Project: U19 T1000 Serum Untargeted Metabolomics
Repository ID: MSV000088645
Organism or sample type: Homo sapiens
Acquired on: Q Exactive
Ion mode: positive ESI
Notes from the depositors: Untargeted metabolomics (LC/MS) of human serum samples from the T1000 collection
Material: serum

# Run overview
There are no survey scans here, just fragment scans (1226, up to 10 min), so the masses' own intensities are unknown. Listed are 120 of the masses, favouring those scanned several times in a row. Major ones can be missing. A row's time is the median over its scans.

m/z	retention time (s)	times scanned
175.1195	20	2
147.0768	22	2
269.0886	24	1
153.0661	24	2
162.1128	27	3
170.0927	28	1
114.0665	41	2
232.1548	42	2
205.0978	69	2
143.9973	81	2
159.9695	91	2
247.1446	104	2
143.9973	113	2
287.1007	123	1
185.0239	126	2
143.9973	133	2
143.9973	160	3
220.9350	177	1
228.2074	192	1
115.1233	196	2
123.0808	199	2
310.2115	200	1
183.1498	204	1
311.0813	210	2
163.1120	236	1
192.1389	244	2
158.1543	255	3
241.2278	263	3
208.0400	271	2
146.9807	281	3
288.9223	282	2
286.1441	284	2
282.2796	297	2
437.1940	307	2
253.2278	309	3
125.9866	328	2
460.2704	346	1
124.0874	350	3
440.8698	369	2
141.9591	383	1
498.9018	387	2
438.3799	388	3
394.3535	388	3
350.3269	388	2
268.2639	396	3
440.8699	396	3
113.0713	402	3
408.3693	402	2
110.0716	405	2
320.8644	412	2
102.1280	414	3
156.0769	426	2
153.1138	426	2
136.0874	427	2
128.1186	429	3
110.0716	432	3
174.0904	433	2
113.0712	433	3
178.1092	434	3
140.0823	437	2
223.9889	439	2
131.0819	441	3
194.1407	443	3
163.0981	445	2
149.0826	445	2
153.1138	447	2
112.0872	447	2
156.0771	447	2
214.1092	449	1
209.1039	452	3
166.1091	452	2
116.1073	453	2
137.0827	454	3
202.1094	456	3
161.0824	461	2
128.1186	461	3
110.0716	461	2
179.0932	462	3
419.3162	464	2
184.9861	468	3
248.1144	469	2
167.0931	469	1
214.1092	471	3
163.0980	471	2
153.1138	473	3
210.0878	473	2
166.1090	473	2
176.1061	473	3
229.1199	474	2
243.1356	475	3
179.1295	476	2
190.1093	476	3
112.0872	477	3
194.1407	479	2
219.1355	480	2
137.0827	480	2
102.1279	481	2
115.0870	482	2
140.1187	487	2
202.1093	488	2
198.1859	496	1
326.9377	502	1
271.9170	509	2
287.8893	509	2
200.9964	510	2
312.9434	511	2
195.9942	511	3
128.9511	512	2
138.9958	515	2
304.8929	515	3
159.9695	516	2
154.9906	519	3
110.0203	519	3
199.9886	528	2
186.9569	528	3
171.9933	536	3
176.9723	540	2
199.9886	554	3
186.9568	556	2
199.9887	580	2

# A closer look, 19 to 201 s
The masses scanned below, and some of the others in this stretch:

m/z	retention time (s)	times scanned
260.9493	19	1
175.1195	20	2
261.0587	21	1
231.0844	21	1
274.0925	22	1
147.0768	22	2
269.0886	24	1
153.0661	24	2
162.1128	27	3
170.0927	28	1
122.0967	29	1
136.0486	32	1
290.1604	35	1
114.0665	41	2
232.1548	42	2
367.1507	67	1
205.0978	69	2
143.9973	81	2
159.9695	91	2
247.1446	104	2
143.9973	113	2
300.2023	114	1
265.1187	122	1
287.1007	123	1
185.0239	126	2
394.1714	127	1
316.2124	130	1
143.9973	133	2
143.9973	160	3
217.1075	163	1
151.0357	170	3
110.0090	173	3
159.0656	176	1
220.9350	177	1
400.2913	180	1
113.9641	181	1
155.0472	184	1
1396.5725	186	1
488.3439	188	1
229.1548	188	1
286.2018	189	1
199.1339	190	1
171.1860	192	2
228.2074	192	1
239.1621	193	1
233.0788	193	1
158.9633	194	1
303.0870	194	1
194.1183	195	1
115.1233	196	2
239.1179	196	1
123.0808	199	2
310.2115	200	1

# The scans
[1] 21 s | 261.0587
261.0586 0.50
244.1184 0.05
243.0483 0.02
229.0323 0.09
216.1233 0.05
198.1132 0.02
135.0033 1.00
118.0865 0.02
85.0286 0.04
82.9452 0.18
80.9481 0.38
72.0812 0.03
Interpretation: Ion formula probably C8H14NaO8+. Some main peaks are unassigned, so the spectrum may be mixed.

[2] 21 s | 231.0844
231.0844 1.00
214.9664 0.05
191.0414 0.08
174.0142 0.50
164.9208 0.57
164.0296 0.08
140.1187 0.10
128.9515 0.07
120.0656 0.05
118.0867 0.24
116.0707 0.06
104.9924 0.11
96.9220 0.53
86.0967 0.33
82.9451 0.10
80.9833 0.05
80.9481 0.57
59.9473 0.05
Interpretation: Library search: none. No confident formula. Fragments with one fitting formula: 120.0656 C4H10NO3+.

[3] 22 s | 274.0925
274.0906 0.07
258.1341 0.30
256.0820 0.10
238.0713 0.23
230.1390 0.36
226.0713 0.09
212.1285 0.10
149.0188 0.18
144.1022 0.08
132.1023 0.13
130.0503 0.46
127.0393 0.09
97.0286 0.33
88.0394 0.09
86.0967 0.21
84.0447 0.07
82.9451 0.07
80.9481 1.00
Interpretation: Composition C11H16NO7+; not identified further. A better scan would help confirm this. Some main peaks are unassigned, so the spectrum may be mixed.

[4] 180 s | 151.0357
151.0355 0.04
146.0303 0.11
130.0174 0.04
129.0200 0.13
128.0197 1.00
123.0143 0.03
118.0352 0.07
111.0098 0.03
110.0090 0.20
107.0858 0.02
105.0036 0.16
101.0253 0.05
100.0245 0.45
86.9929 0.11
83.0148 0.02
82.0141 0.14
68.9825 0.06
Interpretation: Likely magnesium adduct ion: MgC5H7N2O2+. Estimated probability 0.79.

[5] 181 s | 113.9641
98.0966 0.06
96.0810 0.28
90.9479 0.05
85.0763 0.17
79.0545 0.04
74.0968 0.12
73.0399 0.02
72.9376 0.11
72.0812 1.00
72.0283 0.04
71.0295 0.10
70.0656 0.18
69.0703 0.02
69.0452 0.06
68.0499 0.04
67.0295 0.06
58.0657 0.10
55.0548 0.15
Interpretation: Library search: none. No confident formula.

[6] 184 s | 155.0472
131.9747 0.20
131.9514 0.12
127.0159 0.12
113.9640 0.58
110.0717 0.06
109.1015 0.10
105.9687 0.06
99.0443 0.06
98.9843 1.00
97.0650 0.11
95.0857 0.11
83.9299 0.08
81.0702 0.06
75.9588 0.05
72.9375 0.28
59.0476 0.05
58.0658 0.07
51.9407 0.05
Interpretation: [M+H]+ of C4H11O4P, probably Diethyl hydrogen phosphate, CCOP(=O)(O)OCC. Some main peaks are unassigned, so the spectrum may be mixed.

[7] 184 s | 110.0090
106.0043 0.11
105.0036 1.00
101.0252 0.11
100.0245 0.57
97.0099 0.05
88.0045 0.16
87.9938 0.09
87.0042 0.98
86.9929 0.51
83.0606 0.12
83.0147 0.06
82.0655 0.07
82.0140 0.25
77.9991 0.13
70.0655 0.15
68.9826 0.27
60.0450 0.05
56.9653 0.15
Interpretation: Likely magnesium adduct ion: MgC3H4NO2+. Estimated probability 0.96.

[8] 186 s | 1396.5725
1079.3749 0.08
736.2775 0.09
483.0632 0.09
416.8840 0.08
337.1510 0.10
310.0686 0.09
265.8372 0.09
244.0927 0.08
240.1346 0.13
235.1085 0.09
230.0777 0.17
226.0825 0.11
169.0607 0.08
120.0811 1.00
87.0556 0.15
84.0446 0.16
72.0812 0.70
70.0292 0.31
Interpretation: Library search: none. No confident formula. Fragments with one fitting formula: 169.0607 C7H9N2O3+, 120.0811 C8H10N+, 87.0556 C3H7N2O+, 84.0446 C4H6NO+, 72.0812 C4H10N+, 70.0292 C3H4NO+.

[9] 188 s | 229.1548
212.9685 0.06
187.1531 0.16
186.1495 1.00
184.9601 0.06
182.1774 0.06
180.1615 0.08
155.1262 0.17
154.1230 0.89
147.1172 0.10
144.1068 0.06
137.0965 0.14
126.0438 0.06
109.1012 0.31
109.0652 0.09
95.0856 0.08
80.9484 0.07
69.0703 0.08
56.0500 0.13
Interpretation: C11H21N2O3+; most likely C11H20N2O3 as [M+H]+. No structure assigned. Estimated probability 0.70.
Structure candidates for C11H20N2O3 [M+H]+, most likely first: Desthiobiotin methyl ester, COC(=O)CCCCCC1NC(=O)NC1C 30% | something else 70%
Assigned peaks: 186.1495: C10H20NO2+ (loss of HNCO) | 154.1230: C9H16NO+ (loss of C2H5NO2) | 137.0965: C9H13O+ (loss of C2H8N2O2) | 109.1012: C8H13+ (loss of C3H8N2O3) | 109.0652: C7H9O+ (loss of C4H12N2O2) | 95.0856: C7H11+ (loss of C4H10N2O3) | 69.0703: C5H9+ (loss of C6H12N2O3) | 56.0500: C3H6N+ (loss of C8H15NO3)

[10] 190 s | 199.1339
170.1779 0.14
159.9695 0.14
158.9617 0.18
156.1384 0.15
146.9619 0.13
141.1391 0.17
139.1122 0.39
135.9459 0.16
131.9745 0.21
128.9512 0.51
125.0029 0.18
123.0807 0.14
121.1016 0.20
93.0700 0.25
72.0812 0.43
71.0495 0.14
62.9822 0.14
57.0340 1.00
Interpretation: Ion formula probably C11H19O3+. Some main peaks are unassigned, so the spectrum may be mixed.

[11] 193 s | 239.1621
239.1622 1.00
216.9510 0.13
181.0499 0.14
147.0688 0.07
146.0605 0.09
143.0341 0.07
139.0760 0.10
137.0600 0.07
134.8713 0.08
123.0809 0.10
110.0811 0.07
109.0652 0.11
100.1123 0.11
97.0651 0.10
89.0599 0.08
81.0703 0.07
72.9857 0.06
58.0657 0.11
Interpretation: Composition C12H24NaO3+; not identified further. This ion alone may not settle the call.

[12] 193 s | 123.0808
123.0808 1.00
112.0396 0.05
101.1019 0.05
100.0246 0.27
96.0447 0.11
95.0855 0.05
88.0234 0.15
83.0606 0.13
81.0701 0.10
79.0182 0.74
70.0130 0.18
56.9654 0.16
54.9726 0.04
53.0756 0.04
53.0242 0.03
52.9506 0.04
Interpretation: C8H11O+; most likely C8H10O as [M+H]+. No structure assigned.

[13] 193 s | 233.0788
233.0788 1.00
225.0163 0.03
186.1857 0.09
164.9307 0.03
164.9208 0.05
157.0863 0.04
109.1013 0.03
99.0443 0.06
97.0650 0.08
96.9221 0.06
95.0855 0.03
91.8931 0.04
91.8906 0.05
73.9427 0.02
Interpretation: Composition C11H14NaO4+; not identified further. A better scan would help confirm this.

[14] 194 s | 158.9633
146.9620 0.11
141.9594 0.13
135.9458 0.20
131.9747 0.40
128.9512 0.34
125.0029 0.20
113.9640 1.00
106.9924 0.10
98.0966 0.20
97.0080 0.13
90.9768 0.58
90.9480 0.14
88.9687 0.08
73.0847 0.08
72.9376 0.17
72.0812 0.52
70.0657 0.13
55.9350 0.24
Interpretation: Reads as salt cluster ion. A better scan would help confirm this. Estimated probability 0.64.

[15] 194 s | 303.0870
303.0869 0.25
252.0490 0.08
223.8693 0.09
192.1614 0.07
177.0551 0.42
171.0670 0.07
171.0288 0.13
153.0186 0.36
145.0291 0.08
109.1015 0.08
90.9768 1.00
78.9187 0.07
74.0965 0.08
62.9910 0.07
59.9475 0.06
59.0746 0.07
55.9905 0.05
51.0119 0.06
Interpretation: C16H15O6+; most likely C16H14O6 as [M+H]+. No structure assigned.

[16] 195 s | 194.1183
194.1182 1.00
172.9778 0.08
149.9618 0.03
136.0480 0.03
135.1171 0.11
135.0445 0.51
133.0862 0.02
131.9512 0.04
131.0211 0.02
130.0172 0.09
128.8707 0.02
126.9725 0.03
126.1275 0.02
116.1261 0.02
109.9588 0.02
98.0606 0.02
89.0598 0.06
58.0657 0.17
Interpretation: Ion formula probably C11H16NO2+. Estimated probability 0.62.
Structure candidates, most likely first: (3-carboxyphenyl)methyl-trimethylazanium, C[N+](C)(C)Cc1cccc(C(=O)O)c1 as [M]+ 34% | (4-carboxyphenyl)methyl-trimethylazanium, C[N+](C)(C)Cc1ccc(C(=O)O)cc1 as [M]+ 12% | 1,3-Benzodioxolylbutanamine, CCC(N)Cc1ccc2c(c1)OCO2 as [M+H]+ 5% | something else 49%
Assigned peaks: 194.1182: C11H16NO2+ (precursor) | 135.1171: C10H15+ (loss of CHNO2) | 135.0445: C8H7O2+ (loss of C3H9N) | 58.0657: C3H8N+ (loss of C8H8O2)

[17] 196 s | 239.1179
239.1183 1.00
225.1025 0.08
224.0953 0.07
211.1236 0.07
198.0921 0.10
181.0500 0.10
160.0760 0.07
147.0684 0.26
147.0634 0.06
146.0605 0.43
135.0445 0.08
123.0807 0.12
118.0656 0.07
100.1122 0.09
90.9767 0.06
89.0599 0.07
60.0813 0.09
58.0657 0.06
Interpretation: C15H15N2O+; most likely C15H14N2O as [M+H]+. No structure assigned. A better scan would help confirm this. Estimated probability 0.81.
Structure candidates for C15H14N2O [M+H]+, most likely first: Semaxanib, Cc1cc(C)c(C=C2C(O)=Nc3ccccc32)[nH]1 11% | something else 89%
Assigned peaks: 239.1183: C15H15N2O+ (precursor) | 225.1025: C14H13N2O+ (loss of CH2) | 224.0953: C14H12N2O+• | 211.1236: C14H15N2+ (loss of CO) | 198.0921: C13H12NO+ (loss of C2H3N) | 160.0760: C10H10NO+ (loss of C5H5N) | 147.0684: C9H9NO+• | 146.0605: C9H8NO+ (loss of C6H7N) | 123.0807: C8H11O+ (loss of C7H4N2) | 118.0656: C8H8N+ (loss of C7H7NO) | 58.0657: C3H8N+ (loss of C12H7NO)

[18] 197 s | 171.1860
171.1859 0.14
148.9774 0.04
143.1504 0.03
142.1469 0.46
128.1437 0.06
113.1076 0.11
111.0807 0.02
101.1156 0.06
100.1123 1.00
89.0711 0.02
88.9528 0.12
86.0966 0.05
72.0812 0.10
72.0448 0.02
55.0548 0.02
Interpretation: C10H23N2+; most likely C10H22N2 as [M+H]+. No structure assigned. Estimated probability 0.89.
Structure candidates for C10H22N2 [M+H]+, most likely first: N,N,N',N'-tetraethylethene-1,2-diamine, CCN(C=CN(CC)CC)CC 17% | something else 83%
Assigned peaks: 171.1859: C10H23N2+ (precursor) | 128.1437: C8H18N+ (loss of C2H5N) | 113.1076: C6H13N2+ (loss of C4H10) | 100.1123: C6H14N+ (loss of C4H9N) | 86.0966: C5H12N+ (loss of C5H11N) | 72.0812: C4H10N+ (loss of C6H13N)

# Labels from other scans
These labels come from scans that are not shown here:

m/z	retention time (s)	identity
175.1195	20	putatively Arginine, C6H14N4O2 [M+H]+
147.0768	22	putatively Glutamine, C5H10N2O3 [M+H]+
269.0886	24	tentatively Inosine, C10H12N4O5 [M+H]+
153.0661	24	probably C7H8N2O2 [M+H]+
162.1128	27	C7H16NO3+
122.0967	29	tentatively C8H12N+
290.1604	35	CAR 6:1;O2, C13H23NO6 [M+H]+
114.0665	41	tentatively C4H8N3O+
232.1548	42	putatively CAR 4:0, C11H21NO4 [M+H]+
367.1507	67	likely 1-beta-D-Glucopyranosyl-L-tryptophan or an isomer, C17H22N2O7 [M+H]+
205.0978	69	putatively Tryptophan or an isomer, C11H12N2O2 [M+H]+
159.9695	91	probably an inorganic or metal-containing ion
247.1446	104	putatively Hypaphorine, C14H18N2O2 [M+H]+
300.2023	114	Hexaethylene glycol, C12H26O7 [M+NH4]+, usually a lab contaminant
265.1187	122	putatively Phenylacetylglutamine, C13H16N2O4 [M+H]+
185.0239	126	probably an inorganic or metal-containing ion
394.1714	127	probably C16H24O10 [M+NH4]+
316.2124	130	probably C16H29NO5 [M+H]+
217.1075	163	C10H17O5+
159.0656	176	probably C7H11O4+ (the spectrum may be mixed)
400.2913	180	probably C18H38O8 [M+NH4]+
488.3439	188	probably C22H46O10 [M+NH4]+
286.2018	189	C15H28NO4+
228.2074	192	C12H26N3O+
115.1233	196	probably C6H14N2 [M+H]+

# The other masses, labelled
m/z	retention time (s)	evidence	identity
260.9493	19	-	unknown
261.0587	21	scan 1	tentatively C8H14NaO8+ (the spectrum may be mixed)
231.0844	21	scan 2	unknown
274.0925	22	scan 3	probably C11H16NO7+ (the spectrum may be mixed)
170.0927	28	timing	probably [M+NH4]+ of the molecule that gives 153.0661 (C7H8N2O2)
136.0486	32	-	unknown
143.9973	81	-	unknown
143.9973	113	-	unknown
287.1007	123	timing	probably [M+Na]+ of the molecule that gives 265.1187 (putatively Phenylacetylglutamine)
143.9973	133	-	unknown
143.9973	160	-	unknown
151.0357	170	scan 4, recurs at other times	probably a magnesium adduct ion (perhaps background, or a peak's tail)
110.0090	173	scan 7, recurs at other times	probably a magnesium adduct ion (perhaps background, or a peak's tail)
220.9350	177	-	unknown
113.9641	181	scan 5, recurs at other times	unknown (perhaps background, or a peak's tail)
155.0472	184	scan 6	likely Diethyl hydrogen phosphate, C4H11O4P [M+H]+ (the spectrum may be mixed), usually a lab contaminant
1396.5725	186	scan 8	unknown
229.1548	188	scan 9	probably C11H20N2O3 [M+H]+
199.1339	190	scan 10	tentatively C11H19O3+ (the spectrum may be mixed)
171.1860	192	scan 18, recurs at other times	probably C10H22N2 [M+H]+ (perhaps background, or a peak's tail)
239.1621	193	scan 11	probably C12H24NaO3+
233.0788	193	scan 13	probably C11H14NaO4+
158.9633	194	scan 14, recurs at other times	probably a salt cluster ion (perhaps background, or a peak's tail)
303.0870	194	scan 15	probably C16H14O6 [M+H]+
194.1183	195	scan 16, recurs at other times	tentatively C11H16NO2+ (perhaps background, or a peak's tail)
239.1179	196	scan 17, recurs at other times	probably C15H14N2O [M+H]+ (perhaps background, or a peak's tail)
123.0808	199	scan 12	probably C8H10O [M+H]+
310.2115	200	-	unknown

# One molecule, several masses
- At 24 s, 2 masses probably come from one molecule, C7H8N2O2: 153.0661 [M+H]+ and 170.0927 [M+NH4]+.
- At 122 s, 2 masses probably come from one molecule, putatively Phenylacetylglutamine (C13H16N2O4): 265.1187 [M+H]+ and 287.1007 [M+Na]+.